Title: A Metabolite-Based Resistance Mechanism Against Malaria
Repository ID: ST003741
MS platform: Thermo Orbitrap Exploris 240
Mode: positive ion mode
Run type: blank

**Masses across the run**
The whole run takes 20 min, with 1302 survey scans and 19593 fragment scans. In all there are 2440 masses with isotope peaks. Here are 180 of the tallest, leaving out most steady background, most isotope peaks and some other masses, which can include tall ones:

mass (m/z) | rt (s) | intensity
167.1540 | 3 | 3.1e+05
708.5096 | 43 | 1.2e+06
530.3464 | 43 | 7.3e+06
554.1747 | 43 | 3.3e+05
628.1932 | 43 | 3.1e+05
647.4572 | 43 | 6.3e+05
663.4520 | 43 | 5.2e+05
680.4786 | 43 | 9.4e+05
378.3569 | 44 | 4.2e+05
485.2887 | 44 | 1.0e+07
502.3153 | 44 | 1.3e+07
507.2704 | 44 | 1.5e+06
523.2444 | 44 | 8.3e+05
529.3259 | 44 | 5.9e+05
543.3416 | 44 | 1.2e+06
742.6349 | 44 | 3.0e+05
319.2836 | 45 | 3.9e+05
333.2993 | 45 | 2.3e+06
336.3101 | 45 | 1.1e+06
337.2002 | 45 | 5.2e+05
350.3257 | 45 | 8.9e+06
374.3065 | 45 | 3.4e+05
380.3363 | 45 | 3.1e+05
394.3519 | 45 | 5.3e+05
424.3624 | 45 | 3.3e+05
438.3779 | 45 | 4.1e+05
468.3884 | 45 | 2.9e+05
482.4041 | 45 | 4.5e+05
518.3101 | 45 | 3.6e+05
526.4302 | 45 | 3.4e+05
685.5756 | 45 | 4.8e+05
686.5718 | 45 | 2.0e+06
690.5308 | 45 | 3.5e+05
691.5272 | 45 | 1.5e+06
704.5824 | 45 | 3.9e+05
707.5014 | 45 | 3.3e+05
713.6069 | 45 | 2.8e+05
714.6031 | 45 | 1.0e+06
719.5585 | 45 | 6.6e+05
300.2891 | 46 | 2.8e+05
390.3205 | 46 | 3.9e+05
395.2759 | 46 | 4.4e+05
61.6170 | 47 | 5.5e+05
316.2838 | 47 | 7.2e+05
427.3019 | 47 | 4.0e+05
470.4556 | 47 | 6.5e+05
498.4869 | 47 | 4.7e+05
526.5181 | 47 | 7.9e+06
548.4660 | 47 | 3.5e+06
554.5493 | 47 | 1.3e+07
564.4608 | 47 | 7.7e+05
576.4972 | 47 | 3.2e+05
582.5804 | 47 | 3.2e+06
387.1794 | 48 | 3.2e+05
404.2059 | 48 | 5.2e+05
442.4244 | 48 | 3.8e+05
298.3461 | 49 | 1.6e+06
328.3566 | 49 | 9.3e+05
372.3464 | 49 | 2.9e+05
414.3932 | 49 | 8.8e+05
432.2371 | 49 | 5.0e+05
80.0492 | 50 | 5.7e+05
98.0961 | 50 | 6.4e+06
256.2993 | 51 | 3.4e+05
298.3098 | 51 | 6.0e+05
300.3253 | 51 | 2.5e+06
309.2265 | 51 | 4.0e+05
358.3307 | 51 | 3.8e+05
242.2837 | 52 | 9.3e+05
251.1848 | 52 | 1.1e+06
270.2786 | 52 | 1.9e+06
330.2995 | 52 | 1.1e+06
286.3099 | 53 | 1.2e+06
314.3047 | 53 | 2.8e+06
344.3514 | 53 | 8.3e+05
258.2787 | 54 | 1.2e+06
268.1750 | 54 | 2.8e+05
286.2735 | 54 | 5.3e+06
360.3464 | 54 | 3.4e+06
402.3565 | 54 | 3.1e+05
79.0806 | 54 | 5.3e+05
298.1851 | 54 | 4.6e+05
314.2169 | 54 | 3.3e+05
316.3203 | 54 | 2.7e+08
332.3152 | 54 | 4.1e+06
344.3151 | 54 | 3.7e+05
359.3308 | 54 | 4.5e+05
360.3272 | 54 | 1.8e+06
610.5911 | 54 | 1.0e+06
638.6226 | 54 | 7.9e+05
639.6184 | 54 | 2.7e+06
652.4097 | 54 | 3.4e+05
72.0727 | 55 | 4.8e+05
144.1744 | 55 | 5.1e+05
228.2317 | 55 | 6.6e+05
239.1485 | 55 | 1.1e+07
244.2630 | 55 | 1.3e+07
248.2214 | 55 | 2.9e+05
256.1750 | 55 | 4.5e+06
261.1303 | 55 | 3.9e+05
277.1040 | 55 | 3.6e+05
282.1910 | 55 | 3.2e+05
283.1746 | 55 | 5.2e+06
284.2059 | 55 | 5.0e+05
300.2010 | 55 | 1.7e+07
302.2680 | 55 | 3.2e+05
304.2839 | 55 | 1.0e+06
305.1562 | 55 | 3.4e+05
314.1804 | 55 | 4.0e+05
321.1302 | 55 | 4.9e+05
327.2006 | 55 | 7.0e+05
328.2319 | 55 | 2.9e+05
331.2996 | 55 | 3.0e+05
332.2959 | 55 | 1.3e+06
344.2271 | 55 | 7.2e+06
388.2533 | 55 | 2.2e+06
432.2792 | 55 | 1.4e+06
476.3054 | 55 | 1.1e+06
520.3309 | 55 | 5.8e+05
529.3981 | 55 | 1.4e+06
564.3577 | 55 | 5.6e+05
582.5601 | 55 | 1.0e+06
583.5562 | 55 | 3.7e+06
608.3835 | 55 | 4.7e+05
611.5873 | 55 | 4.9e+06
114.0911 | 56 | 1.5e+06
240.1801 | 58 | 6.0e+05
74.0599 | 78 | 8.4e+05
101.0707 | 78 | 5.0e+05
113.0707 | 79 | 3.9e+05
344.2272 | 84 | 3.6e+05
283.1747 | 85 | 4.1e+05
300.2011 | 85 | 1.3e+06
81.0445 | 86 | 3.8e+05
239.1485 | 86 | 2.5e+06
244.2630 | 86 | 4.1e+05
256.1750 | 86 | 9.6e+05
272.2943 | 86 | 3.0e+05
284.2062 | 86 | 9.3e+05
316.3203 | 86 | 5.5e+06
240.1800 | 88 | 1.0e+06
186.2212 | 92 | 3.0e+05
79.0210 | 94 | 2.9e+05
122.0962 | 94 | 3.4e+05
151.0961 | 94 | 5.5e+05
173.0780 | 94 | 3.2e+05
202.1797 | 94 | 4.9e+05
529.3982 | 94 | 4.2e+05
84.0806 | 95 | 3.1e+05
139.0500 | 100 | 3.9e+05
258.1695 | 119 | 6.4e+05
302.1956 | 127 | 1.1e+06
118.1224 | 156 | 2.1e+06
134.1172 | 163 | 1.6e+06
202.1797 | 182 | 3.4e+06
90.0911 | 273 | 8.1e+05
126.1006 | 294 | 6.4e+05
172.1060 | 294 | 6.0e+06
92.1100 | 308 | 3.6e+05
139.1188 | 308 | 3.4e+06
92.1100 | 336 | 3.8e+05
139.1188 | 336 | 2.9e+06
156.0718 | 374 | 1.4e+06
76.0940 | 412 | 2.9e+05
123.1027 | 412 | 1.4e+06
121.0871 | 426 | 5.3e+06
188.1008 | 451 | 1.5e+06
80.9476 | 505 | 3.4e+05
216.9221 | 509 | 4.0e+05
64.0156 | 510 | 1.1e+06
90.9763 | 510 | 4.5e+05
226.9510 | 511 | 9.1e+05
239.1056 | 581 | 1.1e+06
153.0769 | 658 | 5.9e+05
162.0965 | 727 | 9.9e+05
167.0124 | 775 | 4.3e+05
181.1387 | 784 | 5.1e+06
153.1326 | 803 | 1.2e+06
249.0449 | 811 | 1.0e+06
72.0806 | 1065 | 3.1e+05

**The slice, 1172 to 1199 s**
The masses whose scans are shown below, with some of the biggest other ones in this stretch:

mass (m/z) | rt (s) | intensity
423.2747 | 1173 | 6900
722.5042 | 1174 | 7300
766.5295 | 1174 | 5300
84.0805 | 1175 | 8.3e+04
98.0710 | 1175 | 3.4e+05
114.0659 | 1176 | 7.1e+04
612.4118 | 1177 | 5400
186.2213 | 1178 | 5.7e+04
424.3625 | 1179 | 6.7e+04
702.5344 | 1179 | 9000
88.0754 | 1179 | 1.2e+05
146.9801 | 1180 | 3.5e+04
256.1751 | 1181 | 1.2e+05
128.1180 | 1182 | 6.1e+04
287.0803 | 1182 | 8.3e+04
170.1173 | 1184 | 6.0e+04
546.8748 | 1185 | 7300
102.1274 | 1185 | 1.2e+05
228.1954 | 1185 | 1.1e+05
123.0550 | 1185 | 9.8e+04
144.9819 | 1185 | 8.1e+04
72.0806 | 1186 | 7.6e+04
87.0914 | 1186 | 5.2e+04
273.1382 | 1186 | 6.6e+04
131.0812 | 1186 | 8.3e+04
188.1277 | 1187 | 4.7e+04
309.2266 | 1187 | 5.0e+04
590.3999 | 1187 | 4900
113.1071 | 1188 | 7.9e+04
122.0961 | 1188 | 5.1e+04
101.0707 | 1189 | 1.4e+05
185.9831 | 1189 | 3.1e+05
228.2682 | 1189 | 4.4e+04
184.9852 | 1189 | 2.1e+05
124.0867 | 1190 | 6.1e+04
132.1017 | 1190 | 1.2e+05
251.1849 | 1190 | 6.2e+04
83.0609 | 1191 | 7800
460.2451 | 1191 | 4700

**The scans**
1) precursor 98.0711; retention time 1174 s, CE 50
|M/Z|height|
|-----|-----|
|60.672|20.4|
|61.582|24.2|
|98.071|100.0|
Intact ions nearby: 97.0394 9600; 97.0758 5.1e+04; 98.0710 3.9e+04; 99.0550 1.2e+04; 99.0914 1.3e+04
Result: The ion is C4H8N3+. A better scan would help confirm this.

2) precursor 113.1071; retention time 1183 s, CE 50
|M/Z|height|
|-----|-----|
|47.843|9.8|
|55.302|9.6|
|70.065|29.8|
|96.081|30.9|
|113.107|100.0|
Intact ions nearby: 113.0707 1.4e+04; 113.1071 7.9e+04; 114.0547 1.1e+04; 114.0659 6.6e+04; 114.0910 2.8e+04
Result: The ion is C6H13N2+.
Fragment ions:
  113.107 C6H13N2+ (precursor)
  96.081 C6H10N+
  70.065 C4H8N+
Chance of each structure for C6H12N2 [M+H]+:
  2,4,5-trimethyl-2,3-dihydro-1H-imidazole, CC1=C(C)NC(C)N1, p=6%
  5,6-dimethyl-1,2,3,6-tetrahydropyrazine, CC1=NCCNC1C, p=6%
  1,2,3,6,7,8-hexahydro-1,4-diazocine, C1=NCCNCCC1, p=6%
  1-[(2R)-pyrrolidin-2-yl]ethanimine, CC(=N)C1CCCN1, p=3%
  other, p=79%

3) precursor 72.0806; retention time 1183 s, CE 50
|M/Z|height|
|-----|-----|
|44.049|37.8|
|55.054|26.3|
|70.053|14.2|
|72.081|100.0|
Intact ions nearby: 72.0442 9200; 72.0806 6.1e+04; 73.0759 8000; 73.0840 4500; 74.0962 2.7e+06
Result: C4H10N+; most likely C4H9N as [M+H]+. No structure assigned.
Fragment ions:
  72.081 C4H10N+ (precursor)
  55.054 C4H7+
  44.049 C2H6N+
Chance of each structure for C4H9N [M+H]+:
  Pyrrolidine, C1CCNC1, p=13%
  other, p=87%

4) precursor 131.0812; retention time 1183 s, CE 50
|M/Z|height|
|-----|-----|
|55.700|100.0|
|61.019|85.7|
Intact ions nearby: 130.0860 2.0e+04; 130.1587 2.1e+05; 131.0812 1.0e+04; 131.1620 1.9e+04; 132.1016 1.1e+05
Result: The ion is C5H11N2O2+. A better scan would help confirm this. The spectrum may be mixed.

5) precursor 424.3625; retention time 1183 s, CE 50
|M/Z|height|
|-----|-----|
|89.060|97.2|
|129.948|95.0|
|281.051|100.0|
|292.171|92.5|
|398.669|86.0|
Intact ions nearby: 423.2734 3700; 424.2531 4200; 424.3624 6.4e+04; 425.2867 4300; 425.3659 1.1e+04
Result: Best ion formula, uncertain: C22H50NO6+. A better scan would help confirm this. Much of the strong signal is not assigned to this ion.

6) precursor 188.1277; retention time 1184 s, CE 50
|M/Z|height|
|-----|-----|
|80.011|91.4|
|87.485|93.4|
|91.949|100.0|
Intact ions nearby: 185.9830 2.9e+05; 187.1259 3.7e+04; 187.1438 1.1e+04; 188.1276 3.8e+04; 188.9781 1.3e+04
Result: Best ion formula, uncertain: C9H18NO3+. A better scan would help confirm this. Much of the strong signal is not assigned to this ion.

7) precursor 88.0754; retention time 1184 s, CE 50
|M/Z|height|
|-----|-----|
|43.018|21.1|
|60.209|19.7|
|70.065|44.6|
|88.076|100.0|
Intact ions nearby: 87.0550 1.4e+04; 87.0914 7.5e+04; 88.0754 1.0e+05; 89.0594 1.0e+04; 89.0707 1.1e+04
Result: C4H10NO+; most likely C4H9NO as [M+H]+. No structure assigned.
Fragment ions:
  88.076 C4H10NO+ (precursor)
  70.065 C4H8N+
  43.018 C2H3O+
Chance of each structure for C4H9NO [M+H]+:
  Dimethylacetamide, CC(=O)N(C)C, p=24%
  3-aminobutan-2-one, CC(=O)C(C)N, p=7%
  pyrrolidin-3-ol, OC1CCNC1, p=4%
  2-(1-Aziridinyl)ethanol, OCCN1CC1, p=3%
  other, p=62%

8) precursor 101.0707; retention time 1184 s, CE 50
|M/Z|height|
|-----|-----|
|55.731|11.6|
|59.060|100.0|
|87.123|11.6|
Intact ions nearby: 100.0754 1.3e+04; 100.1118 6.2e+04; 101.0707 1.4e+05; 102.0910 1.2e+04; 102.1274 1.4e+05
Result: The ion is C4H9N2O+. A better scan would help confirm this.
Fragment ions:
  59.060 C2H7N2+

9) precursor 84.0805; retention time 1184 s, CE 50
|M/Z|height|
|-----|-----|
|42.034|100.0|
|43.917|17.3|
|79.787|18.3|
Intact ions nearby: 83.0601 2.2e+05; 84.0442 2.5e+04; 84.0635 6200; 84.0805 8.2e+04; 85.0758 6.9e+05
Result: The ion is C5H10N+. May be an in-source fragment.
Fragment ions:
  42.034 C2H4N+

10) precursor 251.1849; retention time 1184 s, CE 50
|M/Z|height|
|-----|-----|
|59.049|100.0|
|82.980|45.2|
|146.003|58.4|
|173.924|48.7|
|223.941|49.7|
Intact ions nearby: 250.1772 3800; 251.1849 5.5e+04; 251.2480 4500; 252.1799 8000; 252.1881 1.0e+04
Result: The ion is C12H27O5+. A better scan would help confirm this. Much of the strong signal is not assigned to this ion.

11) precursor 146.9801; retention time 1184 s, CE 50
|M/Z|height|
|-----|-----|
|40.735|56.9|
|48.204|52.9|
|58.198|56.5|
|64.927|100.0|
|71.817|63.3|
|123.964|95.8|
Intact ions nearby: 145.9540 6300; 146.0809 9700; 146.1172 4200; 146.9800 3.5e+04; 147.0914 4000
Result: Reads as inorganic or metal-containing ion.

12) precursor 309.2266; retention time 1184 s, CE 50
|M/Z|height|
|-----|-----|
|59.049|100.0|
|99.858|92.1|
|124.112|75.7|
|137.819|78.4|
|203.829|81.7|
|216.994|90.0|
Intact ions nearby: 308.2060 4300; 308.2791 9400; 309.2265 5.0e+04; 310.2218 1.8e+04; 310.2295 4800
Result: The ion is C15H33O6+. A better scan would help confirm this. Much of the strong signal is not assigned to this ion.

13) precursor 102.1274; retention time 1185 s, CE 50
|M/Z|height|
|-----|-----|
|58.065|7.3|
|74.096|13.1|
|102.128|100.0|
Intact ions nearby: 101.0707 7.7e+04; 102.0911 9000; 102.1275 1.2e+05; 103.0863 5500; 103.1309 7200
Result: C6H16N+; most likely C6H15N as [M+H]+. No structure assigned.
Fragment ions:
  102.128 C6H16N+ (precursor)
  74.096 C4H12N+
  58.065 C3H8N+
Chance of each structure for C6H15N [M+H]+:
  Triethylamine, CCN(CC)CC, p=50%
  other, p=50%

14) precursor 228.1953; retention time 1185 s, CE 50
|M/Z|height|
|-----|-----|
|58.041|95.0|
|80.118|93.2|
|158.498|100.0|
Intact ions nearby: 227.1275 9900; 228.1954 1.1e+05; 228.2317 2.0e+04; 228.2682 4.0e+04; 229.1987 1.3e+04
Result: The ion is C13H26NO2+. A better scan would help confirm this.

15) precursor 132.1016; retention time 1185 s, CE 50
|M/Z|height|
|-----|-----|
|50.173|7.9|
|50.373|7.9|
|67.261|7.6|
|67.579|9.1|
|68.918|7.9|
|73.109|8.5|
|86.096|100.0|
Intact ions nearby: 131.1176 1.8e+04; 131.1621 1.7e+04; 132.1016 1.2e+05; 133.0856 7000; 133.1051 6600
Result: C6H14NO2+; most likely C6H13NO2 as [M+H]+. No structure assigned. Class: Carboxylic acids and derivatives. A better scan would help confirm this.
Fragment ions:
  86.096 C5H12N+
Chance of each structure for C6H13NO2 [M+H]+:
  Leucine, CC(C)CC(N)C(=O)O, p=31%
  Isoleucine, CCC(C)C(N)C(=O)O, p=4%
  other, p=65%

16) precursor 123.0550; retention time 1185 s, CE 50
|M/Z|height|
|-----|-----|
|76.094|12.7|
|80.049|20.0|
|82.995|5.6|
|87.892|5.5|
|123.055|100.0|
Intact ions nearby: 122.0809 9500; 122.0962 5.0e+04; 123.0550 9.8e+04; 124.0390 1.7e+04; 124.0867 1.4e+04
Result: C6H7N2O+; most likely C6H6N2O as [M+H]+. No structure assigned.

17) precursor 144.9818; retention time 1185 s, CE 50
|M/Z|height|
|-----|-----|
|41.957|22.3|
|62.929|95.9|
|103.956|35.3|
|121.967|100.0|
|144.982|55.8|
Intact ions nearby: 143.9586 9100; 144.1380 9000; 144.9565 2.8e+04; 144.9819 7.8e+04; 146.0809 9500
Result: Reads as inorganic or metal-containing ion.

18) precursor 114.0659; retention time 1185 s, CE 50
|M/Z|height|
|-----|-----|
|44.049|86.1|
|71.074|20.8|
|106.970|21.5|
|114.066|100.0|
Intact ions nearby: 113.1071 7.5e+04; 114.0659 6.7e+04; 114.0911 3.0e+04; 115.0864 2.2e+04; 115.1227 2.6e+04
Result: C4H8N3O+; most likely C4H7N3O as [M+H]+. No structure assigned.
Fragment ions:
  114.066 C4H8N3O+ (precursor)
  44.049 C2H6N+
Chance of each structure for C4H7N3O [M+H]+:
  Creatinine, CN1CC(=O)NC1=N, p=26%
  other, p=74%

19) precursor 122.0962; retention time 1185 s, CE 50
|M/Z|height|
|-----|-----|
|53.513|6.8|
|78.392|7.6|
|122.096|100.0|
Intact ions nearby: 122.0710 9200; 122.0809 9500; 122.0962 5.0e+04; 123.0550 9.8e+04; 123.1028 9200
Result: Best ion formula, uncertain: C8H12N+. Another ion of the same compound would help confirm this.

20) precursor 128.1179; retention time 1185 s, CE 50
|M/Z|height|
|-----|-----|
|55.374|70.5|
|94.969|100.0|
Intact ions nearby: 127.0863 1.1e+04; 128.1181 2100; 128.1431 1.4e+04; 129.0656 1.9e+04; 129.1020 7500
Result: The ion is C6H14N3+. A better scan would help confirm this. Much of the strong signal is not assigned to this ion. The spectrum may be mixed.

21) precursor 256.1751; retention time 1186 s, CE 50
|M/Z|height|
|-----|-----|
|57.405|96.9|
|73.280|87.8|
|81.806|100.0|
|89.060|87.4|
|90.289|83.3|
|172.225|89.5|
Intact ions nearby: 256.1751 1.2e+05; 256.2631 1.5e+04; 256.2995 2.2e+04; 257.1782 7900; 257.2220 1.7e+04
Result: The ion is C10H26NO6+. Another ion of the same compound would help confirm this. Much of the strong signal is not assigned to this ion.

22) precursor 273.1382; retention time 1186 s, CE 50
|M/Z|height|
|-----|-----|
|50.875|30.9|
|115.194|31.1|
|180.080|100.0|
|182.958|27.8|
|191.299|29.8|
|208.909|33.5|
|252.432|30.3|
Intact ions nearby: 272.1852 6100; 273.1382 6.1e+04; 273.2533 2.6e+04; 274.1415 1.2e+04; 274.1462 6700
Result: The ion is C19H17N2+. A better scan would help confirm this. Much of the strong signal is not assigned to this ion.

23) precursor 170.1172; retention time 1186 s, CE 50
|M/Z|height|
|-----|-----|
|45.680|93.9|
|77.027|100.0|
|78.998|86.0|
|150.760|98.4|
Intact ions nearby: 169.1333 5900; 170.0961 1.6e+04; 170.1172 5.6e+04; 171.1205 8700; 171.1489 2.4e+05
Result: Best ion formula, uncertain: C9H16NO2+. A better scan would help confirm this. Much of the strong signal is not assigned to this ion.

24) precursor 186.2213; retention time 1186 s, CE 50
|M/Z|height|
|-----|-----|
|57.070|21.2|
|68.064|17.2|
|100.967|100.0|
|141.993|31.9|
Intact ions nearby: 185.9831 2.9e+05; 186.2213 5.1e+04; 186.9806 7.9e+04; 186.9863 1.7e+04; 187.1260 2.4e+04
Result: Best ion formula, uncertain: C12H28N+. Much of the strong signal is not assigned to this ion. The spectrum may be mixed.

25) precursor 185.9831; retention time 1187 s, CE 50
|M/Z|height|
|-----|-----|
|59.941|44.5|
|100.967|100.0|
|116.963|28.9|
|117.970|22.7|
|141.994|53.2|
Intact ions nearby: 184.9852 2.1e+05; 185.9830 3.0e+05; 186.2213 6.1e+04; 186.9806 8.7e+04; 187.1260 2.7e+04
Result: Reads as inorganic or metal-containing ion.

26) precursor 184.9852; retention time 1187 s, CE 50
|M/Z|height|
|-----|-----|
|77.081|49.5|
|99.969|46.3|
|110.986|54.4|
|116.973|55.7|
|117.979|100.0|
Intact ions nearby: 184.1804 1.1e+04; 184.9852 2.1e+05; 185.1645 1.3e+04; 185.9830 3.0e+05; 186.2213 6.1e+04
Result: Reads as inorganic or metal-containing ion.

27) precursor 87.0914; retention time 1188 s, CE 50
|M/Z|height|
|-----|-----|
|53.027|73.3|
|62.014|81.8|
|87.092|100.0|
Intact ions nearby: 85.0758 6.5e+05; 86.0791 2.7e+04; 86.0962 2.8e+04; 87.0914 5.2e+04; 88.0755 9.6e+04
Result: The ion is C4H11N2+. A better scan would help confirm this.

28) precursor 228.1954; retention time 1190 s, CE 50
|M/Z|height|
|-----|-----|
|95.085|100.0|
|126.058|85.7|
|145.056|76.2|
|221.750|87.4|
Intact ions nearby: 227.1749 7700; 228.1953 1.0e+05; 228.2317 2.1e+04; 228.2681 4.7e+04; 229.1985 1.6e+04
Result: The ion is C13H26NO2+. Much of the strong signal is not assigned to this ion.

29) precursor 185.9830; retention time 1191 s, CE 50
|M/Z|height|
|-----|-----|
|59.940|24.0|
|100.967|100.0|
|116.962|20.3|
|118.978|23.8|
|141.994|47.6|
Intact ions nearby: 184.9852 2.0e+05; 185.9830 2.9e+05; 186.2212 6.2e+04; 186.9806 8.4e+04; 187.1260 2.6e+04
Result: Reads as inorganic or metal-containing ion.

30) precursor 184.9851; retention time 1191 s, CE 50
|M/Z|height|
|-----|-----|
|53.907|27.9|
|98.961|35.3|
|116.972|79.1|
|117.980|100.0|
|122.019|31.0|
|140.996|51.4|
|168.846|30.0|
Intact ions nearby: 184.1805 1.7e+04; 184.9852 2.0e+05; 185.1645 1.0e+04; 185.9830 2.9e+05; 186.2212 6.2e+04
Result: Reads as inorganic or metal-containing ion.

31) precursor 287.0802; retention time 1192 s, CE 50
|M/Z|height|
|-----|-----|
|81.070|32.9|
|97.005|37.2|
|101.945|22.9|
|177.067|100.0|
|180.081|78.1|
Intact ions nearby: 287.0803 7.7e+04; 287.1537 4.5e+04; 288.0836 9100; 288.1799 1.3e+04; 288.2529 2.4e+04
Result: C9H21O6P2+; most likely C9H20O6P2 as [M+H]+. No structure assigned.
Fragment ions:
  177.067 C7H14O3P+
  97.005 CH6O3P+
  81.070 C6H9+
Chance of each structure for C9H20O6P2 [M+H]+:
  CCC1(COP(C)(=O)OC)COP(C)(=O)OC1, p=31%
  other, p=69%

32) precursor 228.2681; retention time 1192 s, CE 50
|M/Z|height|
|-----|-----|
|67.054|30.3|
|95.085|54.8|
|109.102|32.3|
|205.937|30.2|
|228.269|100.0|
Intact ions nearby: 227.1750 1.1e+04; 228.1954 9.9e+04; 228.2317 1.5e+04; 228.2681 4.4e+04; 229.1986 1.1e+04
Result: Best ion formula, uncertain: C15H34N+. The spectrum may be mixed.

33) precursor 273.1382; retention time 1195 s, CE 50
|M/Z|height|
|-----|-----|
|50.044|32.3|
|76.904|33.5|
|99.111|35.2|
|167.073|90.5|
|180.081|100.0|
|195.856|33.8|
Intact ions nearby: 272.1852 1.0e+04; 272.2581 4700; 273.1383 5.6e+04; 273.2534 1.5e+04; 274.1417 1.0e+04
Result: The ion is C19H17N2+. A better scan would help confirm this.
Fragment ions:
  180.081 C13H10N+
  167.073 C12H9N+•
Chance of each structure for C19H16N2 [M+H]+:
  N,N'-diphenylbenzenecarboximidamide, c1ccc(N=C(Nc2ccccc2)c2ccccc2)cc1, p=15%
  N-(benzhydrylideneamino)aniline, c1ccc(NN=C(c2ccccc2)c2ccccc2)cc1, p=7%
  other, p=78%

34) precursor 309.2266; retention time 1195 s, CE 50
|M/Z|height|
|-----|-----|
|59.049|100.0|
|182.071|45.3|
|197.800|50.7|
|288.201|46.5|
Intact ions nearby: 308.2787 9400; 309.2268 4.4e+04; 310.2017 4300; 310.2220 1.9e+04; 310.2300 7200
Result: Best ion formula, uncertain: C15H33O6+. Much of the strong signal is not assigned to this ion.

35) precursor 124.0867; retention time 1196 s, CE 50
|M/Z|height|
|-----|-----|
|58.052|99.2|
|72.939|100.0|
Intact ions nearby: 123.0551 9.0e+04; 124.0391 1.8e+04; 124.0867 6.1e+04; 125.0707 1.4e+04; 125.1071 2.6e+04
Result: The ion is C6H10N3+. A better scan would help confirm this.

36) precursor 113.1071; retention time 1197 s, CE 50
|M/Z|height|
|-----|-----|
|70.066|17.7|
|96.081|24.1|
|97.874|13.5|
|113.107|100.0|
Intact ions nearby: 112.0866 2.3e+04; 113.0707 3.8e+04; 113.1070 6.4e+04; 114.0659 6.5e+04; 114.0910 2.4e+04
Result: C6H13N2+; most likely C6H12N2 as [M+H]+. No structure assigned.
Fragment ions:
  113.107 C6H13N2+ (precursor)
  96.081 C6H10N+
  70.066 C4H8N+

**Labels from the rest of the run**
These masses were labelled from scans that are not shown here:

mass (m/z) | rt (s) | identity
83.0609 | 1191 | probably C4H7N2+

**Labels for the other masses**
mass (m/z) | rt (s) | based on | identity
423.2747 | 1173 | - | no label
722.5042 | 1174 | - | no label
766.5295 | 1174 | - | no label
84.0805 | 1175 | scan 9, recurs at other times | C5H10N+ (perhaps background, or a peak's tail)
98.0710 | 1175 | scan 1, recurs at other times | probably C4H8N3+ (perhaps background, or a peak's tail)
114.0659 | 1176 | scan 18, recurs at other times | probably C4H7N3O [M+H]+ (perhaps background, or a peak's tail)
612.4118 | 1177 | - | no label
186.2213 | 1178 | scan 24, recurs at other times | tentatively C12H28N+ (the spectrum may be mixed) (perhaps background, or a peak's tail)
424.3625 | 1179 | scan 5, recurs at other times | tentatively C22H50NO6+ (the spectrum may be mixed) (perhaps background, or a peak's tail)
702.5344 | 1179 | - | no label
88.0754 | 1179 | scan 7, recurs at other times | probably C4H9NO [M+H]+ (perhaps background, or a peak's tail)
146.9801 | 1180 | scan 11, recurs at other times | probably an inorganic or metal-containing ion (perhaps background, or a peak's tail)
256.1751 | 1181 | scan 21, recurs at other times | probably C10H26NO6+ (the spectrum may be mixed) (perhaps background, or a peak's tail)
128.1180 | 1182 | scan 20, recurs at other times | probably C6H14N3+ (the spectrum may be mixed) (perhaps background, or a peak's tail)
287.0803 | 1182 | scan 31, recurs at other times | probably C9H20O6P2 [M+H]+ (perhaps background, or a peak's tail)
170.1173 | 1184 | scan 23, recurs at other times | tentatively C9H16NO2+ (the spectrum may be mixed) (perhaps background, or a peak's tail)
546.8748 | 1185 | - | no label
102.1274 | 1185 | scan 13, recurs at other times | probably C6H15N [M+H]+ (perhaps background, or a peak's tail)
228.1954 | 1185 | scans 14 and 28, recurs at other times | probably C13H26NO2+ (perhaps background, or a peak's tail)
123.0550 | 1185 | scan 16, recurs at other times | probably C6H6N2O [M+H]+ (perhaps background, or a peak's tail)
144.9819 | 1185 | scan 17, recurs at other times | probably an inorganic or metal-containing ion (perhaps background, or a peak's tail)
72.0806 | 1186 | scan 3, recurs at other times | probably C4H9N [M+H]+ (perhaps background, or a peak's tail)
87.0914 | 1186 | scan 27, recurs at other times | probably C4H11N2+ (perhaps background, or a peak's tail)
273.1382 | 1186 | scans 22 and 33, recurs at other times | probably C19H17N2+ (the spectrum may be mixed) (perhaps background, or a peak's tail)
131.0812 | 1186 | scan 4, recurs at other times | probably C5H11N2O2+ (the spectrum may be mixed) (perhaps background, or a peak's tail)
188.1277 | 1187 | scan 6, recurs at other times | tentatively C9H18NO3+ (the spectrum may be mixed) (perhaps background, or a peak's tail)
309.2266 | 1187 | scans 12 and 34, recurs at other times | probably C15H33O6+ (the spectrum may be mixed) (perhaps background, or a peak's tail)
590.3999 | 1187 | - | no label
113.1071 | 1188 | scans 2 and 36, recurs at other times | probably C6H12N2 [M+H]+ (perhaps background, or a peak's tail)
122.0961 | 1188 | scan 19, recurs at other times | tentatively C8H12N+ (perhaps background, or a peak's tail)
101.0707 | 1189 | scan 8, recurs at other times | probably C4H9N2O+ (perhaps background, or a peak's tail)
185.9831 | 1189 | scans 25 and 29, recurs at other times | probably an inorganic or metal-containing ion (perhaps background, or a peak's tail)
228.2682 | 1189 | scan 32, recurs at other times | tentatively C15H34N+ (the spectrum may be mixed) (perhaps background, or a peak's tail)
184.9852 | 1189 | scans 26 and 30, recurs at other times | probably an inorganic or metal-containing ion (perhaps background, or a peak's tail)
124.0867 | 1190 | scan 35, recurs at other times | probably C6H10N3+ (perhaps background, or a peak's tail)
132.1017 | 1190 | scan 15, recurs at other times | probably C6H13NO2 [M+H]+ (perhaps background, or a peak's tail)
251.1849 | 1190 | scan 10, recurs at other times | probably C12H27O5+ (the spectrum may be mixed) (perhaps background, or a peak's tail)
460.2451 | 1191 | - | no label